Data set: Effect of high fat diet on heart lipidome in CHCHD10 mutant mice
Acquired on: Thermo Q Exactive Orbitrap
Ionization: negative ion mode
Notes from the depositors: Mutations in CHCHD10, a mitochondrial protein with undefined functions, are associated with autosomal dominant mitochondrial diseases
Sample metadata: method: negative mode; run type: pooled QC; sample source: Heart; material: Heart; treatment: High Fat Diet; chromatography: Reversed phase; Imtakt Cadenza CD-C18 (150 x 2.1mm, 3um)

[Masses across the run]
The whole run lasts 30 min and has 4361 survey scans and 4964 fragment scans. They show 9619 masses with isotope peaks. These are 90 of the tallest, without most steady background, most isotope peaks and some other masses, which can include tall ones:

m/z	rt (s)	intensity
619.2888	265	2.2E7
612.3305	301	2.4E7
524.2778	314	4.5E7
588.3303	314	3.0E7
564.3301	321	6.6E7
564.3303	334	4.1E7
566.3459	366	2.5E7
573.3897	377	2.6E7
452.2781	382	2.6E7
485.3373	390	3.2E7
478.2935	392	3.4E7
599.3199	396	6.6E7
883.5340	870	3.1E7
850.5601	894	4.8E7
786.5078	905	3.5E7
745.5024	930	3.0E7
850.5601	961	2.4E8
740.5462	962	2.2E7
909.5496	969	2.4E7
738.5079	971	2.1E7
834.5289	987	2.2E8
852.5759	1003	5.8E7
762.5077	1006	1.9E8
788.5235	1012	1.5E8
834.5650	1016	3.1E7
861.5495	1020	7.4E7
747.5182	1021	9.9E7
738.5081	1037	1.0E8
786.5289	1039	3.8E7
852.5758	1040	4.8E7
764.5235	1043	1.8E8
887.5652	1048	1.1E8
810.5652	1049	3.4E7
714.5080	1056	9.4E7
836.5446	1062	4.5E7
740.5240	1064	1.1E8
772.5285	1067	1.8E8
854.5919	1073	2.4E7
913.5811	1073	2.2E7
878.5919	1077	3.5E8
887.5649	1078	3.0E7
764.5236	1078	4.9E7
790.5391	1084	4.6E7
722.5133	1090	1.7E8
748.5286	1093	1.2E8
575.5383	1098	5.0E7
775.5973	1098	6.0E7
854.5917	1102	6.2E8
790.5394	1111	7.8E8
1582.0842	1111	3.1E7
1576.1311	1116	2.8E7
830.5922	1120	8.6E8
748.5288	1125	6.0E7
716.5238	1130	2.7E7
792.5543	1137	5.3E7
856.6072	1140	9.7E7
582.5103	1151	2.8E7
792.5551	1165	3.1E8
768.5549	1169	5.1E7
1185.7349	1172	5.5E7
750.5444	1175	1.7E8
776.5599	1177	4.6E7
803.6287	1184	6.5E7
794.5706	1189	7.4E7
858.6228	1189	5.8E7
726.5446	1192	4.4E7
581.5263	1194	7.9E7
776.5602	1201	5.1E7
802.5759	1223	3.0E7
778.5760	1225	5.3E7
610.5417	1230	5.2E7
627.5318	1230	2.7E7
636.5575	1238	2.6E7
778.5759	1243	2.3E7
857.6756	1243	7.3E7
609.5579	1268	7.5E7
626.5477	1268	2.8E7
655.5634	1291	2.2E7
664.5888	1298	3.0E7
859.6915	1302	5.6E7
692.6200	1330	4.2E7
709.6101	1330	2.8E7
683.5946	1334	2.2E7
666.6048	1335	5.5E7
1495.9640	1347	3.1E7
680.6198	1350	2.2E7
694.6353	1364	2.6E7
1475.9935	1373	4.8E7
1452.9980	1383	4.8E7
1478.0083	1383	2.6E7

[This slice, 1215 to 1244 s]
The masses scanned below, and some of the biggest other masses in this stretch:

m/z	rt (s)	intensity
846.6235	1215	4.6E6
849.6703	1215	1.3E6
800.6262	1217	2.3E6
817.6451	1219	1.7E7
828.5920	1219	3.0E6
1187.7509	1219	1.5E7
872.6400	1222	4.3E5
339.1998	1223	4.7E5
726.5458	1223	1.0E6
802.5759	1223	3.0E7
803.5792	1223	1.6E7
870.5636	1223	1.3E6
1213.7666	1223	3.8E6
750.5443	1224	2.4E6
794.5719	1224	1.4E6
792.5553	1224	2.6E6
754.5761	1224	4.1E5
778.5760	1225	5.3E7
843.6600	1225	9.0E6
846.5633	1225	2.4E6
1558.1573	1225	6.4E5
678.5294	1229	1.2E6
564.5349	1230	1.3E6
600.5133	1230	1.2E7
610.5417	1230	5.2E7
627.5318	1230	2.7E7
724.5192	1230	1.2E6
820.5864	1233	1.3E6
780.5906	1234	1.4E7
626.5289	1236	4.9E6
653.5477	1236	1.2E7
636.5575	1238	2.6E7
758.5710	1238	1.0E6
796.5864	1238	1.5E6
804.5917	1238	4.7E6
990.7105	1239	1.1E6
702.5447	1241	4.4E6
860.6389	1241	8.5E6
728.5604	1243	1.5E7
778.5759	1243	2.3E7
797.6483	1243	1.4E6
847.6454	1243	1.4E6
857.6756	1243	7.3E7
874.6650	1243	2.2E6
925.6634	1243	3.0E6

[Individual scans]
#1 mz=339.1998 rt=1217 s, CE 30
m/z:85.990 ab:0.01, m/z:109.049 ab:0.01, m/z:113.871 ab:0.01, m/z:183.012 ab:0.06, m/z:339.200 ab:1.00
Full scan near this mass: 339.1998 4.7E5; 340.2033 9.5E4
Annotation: Tentative composition C19H31O3S-. Estimated probability 0.53.
Chance of each structure for C19H32O3S [M-H]-:
- 4-tridecan-3-ylbenzenesulfonic acid, CCCCCCCCCCC(CC)c1ccc(S(=O)(=O)O)cc1, p=0.11
- something else, p=0.89
Assigned peaks:
- 339.200 precursor
- 183.012 C8H7O3S- loss of C11H24

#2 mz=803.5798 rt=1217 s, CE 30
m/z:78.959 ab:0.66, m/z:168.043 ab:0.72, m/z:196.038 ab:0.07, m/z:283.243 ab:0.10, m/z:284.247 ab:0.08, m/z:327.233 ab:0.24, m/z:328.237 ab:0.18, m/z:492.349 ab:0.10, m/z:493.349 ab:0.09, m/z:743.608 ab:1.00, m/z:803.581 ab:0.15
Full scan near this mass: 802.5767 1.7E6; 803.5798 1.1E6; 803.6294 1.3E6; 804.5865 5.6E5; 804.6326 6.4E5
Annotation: The ion is C47H81NO7P-. Estimated probability 0.97. Class: Glycerophospholipids. The selected precursor is its M+1 isotope peak. The spectrum may be mixed.

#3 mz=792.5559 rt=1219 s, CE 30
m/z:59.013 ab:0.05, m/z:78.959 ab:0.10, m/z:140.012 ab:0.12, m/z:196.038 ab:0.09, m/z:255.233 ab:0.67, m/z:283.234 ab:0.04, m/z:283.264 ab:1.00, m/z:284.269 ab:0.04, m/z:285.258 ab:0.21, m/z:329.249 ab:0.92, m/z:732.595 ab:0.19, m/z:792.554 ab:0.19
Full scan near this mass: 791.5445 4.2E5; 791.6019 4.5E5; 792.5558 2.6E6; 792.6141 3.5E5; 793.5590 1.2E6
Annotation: phosphatidylethanolamine; PE 18:0_22:5; C45H80NO8P; [M-H]-.
Assigned peaks:
- 792.554 precursor
- 329.249 C22H33O2-
- 285.258 C21H33-
- 283.264 C18H35O2-
- 255.233 C16H31O2-
- 196.038 C5H11NO5P-
- 140.012 C2H7NO4P-
- 78.959 O3P-
- 59.013 C2H3O2-

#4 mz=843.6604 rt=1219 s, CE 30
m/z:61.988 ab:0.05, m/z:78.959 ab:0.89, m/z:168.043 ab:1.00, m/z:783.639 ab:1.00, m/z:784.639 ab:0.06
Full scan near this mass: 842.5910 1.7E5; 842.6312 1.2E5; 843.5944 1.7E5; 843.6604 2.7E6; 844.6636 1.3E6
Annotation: Lipid: SM 41:2;O2 (C46H91N2O6P, [M+HCOO]-).
Assigned peaks:
- 783.639 C45H88N2O6P- loss of C2H4O2
- 168.043 C4H11NO4P-
- 78.959 O3P-

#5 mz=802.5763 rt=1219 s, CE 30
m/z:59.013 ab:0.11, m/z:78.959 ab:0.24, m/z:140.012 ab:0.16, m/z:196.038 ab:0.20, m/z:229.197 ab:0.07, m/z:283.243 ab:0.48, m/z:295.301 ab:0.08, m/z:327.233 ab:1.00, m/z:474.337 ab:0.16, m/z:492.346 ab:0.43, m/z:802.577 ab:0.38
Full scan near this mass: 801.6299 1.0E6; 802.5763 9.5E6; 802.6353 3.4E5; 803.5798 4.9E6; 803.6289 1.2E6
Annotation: The ion is C47H81NO7P-. Estimated probability 0.99. Class: Glycerophospholipids.
Assigned peaks:
- 802.577 precursor
- 492.346 C25H51NO6P-
- 327.233 C22H31O2-
- 295.301 C20H39O-
- 283.243 C21H31-
- 229.197 C17H25-
- 196.038 C5H11NO5P-
- 140.012 C2H7NO4P-
- 78.959 O3P-
- 59.013 C2H3O2-

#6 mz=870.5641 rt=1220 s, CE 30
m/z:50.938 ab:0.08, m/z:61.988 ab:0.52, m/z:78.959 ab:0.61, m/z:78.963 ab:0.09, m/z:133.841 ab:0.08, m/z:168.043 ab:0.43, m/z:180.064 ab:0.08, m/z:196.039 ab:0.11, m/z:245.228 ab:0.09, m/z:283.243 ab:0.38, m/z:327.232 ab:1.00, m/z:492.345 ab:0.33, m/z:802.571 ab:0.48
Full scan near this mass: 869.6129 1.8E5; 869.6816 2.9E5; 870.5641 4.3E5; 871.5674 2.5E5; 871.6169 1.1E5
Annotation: The ion is C48H82NNaO9P-. Estimated probability 0.97. Class: Glycerophospholipids. Another ion of the same compound would help confirm this.
Assigned peaks:
- 327.232 C22H31O2-
- 283.243 C21H31-
- 245.228 C18H29-
- 180.064 C7H11NNaO3-
- 78.959 O3P-

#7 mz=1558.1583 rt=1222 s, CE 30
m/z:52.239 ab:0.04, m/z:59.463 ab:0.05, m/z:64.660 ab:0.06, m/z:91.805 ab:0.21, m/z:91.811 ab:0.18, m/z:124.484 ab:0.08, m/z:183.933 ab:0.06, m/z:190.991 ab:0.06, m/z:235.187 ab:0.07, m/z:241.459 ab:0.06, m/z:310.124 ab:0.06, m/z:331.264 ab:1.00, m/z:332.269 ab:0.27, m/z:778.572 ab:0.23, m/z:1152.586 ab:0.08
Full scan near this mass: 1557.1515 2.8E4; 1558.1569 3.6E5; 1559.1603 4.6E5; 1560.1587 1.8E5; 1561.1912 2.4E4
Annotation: Likely the lipid PE O-40:5 (C45H82NO7P, [2M-H]-). Another ion of the same compound would help confirm this. Estimated probability 0.82.
Assigned peaks:
- 331.264 C22H35O2-
- 310.124 C22H16NO-

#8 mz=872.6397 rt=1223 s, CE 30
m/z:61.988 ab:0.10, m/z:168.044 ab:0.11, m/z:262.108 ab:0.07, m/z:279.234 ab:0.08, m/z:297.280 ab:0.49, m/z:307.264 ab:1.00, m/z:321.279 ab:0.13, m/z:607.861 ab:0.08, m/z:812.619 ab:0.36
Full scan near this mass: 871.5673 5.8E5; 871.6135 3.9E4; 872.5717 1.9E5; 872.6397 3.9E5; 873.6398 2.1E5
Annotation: Lipid: PC 19:0_20:2 (C47H90NO8P, [M+HCOO]-).
Assigned peaks:
- 812.619 C46H87NO8P- loss of C2H4O2
- 321.279 C21H37O2-
- 307.264 C20H35O2-
- 297.280 C19H37O2-
- 279.234 C18H31O2-
- 262.108 C14H16NO4-
- 168.044 C4H11NO4P-

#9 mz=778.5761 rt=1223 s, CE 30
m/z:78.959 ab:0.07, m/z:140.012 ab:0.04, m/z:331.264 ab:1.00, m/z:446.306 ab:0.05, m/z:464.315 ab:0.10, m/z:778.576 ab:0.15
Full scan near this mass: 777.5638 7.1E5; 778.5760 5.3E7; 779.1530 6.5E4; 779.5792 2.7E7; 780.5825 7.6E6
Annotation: Appears at about the same time as scan 7, and the two masses fit one molecule, C45H82NO7P, as [2M-H]- there and [M-H]- here. So this ion is probably C45H81NO7P-.
Assigned peaks:
- 778.576 precursor
- 464.315 C23H47NO6P-
- 331.264 C22H35O2-
- 140.012 C2H7NO4P-
- 78.959 O3P-

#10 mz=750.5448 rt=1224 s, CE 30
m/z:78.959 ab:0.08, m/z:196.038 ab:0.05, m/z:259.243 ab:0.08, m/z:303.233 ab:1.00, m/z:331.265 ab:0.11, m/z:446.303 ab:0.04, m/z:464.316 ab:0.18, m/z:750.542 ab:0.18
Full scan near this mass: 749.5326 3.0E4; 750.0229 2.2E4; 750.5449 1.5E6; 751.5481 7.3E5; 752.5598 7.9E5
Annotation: Ion C43H77NO7P-, likely [M-H]- of C43H78NO7P; structure open. Estimated probability 0.99. Class: Glycerophospholipids.
Assigned peaks:
- 750.542 precursor
- 446.303 C23H45NO5P-
- 331.265 C22H35O2-
- 303.233 C20H31O2-
- 259.243 C19H31-
- 196.038 C5H11NO5P-
- 78.959 O3P-

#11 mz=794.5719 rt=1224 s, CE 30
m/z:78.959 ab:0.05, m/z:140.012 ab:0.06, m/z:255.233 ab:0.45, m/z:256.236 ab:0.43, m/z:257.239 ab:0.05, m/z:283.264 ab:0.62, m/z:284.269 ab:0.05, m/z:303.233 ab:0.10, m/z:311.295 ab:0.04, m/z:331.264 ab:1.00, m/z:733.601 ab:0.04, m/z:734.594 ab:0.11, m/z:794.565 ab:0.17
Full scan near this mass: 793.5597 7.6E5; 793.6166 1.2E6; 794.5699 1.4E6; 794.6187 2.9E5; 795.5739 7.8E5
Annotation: The fragments point to phosphatidylethanolamine: PE 18:0_22:4, C45H82NO8P, [M-H]-.
Assigned peaks:
- 794.565 precursor
- 331.264 C22H35O2-
- 311.295 C20H39O2-
- 303.233 C20H31O2-
- 283.264 C18H35O2-
- 255.233 C16H31O2-
- 140.012 C2H7NO4P-
- 78.959 O3P-

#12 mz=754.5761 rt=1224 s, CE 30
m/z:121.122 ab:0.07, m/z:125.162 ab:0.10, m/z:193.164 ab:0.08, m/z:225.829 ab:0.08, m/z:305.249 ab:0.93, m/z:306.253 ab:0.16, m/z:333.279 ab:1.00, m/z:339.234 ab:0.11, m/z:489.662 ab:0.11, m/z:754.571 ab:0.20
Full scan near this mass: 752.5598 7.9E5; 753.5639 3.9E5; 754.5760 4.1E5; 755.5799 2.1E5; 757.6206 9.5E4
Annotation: A weak lead: PE O-38:3, C43H82NO7P, [M-H]-. Estimated probability 0.52.
Assigned peaks:
- 754.571 precursor
- 333.279 C22H37O2-
- 305.249 C20H33O2-

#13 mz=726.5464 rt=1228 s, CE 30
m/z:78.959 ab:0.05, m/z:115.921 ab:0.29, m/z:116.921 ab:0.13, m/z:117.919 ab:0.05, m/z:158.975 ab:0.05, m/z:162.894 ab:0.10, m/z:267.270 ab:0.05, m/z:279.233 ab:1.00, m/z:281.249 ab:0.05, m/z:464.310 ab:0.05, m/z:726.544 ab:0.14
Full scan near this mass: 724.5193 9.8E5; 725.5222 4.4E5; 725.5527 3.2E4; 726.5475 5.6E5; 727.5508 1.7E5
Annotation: The ion is C41H77NO7P-. Estimated probability 0.99. Class: Glycerophospholipids.
Assigned peaks:
- 726.544 precursor
- 281.249 C18H33O2-
- 279.233 C18H31O2-
- 267.270 C18H35O-
- 78.959 O3P-

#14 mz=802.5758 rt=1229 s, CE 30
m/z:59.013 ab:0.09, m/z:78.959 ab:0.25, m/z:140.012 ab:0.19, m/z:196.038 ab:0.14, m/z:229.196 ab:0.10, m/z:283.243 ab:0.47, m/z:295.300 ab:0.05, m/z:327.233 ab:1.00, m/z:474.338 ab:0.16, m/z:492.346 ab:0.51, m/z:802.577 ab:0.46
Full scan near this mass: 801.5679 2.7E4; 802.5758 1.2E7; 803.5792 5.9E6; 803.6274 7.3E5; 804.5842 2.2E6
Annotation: The ion is C47H81NO7P-. Estimated probability 0.99. Class: Glycerophospholipids.
Assigned peaks:
- 802.577 precursor
- 492.346 C25H51NO6P-
- 327.233 C22H31O2-
- 283.243 C21H31-
- 229.196 C17H25-
- 196.038 C5H11NO5P-
- 140.012 C2H7NO4P-
- 78.959 O3P-
- 59.013 C2H3O2-

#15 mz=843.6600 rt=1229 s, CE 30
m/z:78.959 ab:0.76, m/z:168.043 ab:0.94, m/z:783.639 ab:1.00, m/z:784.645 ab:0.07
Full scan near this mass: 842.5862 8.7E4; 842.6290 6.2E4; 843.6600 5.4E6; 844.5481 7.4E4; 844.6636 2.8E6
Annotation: [M+HCOO]- of SM 41:2;O2, C46H91N2O6P (rule-based lipid annotation).
Assigned peaks:
- 783.639 C45H88N2O6P- loss of C2H4O2
- 168.043 C4H11NO4P-
- 78.959 O3P-

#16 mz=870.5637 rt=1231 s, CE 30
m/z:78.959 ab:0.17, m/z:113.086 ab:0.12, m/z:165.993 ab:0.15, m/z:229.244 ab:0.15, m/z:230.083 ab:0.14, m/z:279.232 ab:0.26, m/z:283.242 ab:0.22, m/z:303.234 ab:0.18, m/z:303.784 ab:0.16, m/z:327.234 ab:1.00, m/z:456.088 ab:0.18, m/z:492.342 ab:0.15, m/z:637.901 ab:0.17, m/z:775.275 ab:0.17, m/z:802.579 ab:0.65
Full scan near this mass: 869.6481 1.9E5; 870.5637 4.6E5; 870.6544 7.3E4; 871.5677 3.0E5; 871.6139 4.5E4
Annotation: Lipid PE O-42:7 (C47H82NO7P, [M-H+HCOONa]-); chains and positions are not fixed. Another ion of the same compound would help confirm this. Estimated probability 0.90.
Assigned peaks:
- 492.342 C23H52NNaO6P-
- 283.242 C21H31-
- 279.232 C18H31O2-
- 230.083 C13H12NO3-
- 78.959 O3P-

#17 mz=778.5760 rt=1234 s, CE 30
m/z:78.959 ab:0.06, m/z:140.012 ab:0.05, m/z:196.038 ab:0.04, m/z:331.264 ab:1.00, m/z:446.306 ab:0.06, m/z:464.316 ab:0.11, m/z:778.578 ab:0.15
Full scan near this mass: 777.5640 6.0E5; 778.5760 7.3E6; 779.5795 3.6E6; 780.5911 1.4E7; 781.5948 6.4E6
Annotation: This mass peaks at the same time as that of scan 7, and the two masses fit one molecule, C45H82NO7P, as [2M-H]- there and [M-H]- here. That would make the ion C45H81NO7P-.
Assigned peaks:
- 778.578 precursor
- 464.316 C23H47NO6P-
- 331.264 C22H35O2-
- 196.038 C5H11NO5P-
- 140.012 C2H7NO4P-
- 78.959 O3P-

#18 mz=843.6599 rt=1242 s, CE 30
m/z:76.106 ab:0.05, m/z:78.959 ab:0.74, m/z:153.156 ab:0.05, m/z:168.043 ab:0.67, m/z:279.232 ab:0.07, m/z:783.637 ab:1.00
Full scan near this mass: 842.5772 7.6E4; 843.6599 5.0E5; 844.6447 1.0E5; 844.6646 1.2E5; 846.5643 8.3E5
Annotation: sphingomyelin; SM 41:2;O2; C46H91N2O6P; [M+HCOO]-.
Assigned peaks:
- 783.637 C45H88N2O6P- loss of C2H4O2
- 279.232 C18H31O2-
- 168.043 C4H11NO4P-
- 78.959 O3P-

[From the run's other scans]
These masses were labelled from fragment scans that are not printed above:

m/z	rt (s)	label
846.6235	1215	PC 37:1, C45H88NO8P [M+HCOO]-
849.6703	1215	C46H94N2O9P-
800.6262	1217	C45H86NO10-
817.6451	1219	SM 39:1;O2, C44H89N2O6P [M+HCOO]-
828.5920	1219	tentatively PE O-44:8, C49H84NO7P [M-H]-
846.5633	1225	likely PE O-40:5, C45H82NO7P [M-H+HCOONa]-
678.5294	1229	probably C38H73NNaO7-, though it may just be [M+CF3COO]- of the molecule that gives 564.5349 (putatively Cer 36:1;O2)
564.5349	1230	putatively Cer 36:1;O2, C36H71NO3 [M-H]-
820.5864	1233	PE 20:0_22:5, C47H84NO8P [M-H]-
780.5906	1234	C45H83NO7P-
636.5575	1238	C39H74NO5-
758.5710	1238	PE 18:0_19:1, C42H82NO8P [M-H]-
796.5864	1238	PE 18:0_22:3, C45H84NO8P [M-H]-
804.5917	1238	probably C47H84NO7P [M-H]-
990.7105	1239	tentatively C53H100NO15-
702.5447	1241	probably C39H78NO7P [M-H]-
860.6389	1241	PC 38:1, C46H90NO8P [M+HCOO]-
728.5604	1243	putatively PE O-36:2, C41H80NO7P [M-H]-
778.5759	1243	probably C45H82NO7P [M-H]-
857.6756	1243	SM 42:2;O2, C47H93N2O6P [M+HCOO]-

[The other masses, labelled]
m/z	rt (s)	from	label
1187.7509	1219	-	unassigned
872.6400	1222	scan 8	PC 19:0_20:2, C47H90NO8P [M+HCOO]-
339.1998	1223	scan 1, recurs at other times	tentatively C19H31O3S- (perhaps background, or a peak's tail)
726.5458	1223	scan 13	C41H77NO7P-
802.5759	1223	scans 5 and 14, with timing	probably [M-H]- of the molecule that gives 870.5636 (likely PE O-42:7)
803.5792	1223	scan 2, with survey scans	probably an isotope peak of 802.5759
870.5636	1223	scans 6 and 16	likely PE O-42:7, C47H82NO7P [M-H+HCOONa]-
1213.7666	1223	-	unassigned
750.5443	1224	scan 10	probably C43H78NO7P [M-H]-
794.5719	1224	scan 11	PE 18:0_22:4, C45H82NO8P [M-H]-
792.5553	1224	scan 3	PE 18:0_22:5, C45H80NO8P [M-H]-
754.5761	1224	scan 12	tentatively PE O-38:3, C43H82NO7P [M-H]-
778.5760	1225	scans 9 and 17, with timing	probably [M-H]- of the molecule that gives 846.5633 (likely PE O-40:5)
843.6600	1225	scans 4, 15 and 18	SM 41:2;O2, C46H91N2O6P [M+HCOO]-
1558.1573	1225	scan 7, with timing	probably [2M-H]- of the molecule that gives 846.5633 (likely PE O-40:5)
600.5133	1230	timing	probably [M+Cl]- of the molecule that gives 564.5349 (putatively Cer 36:1;O2)
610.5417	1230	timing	probably [M+HCOO]- of the molecule that gives 564.5349 (putatively Cer 36:1;O2)
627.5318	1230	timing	probably [M+NO3]- of the molecule that gives 564.5349 (putatively Cer 36:1;O2)
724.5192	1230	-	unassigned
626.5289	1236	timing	probably [M+Cl]- of the molecule that gives 636.5575 (C38H73NO3)
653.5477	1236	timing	probably [M+NO3]- of the molecule that gives 636.5575 (C38H73NO3)
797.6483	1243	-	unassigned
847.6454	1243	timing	probably [M+Cl]- of the molecule that gives 857.6756 (SM 42:2;O2)
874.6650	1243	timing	probably [M+NO3]- of the molecule that gives 857.6756 (SM 42:2;O2)
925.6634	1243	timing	probably [M+HCOO+HCOONa]- of the molecule that gives 857.6756 (SM 42:2;O2)

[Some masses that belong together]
- At 1223 s, 2 masses probably come from one molecule, likely PE O-42:7 (C47H82NO7P): 870.5636 [M-H+HCOONa]- and 802.5759 [M-H]-.
- At 1225 s, 3 masses probably come from one molecule, likely PE O-40:5 (C45H82NO7P): 846.5633 [M-H+HCOONa]-, 778.5760 [M-H]- and 1558.1573 [2M-H]-.
- At 1230 s, 4 masses probably come from one molecule, putatively Cer 36:1;O2 (C36H71NO3): 564.5349 [M-H]-, 610.5417 [M+HCOO]-, 600.5133 [M+Cl]- and 627.5318 [M+NO3]-.
- At 1238 s, 3 masses probably come from one molecule, C38H73NO3: 636.5575 [M+HCOO]-, 626.5289 [M+Cl]- and 653.5477 [M+NO3]-.
- At 1243 s, 4 masses probably come from one molecule, SM 42:2;O2 (C47H93N2O6P): 857.6756 [M+HCOO]-, 847.6454 [M+Cl]-, 874.6650 [M+NO3]- and 925.6634 [M+HCOO+HCOONa]-.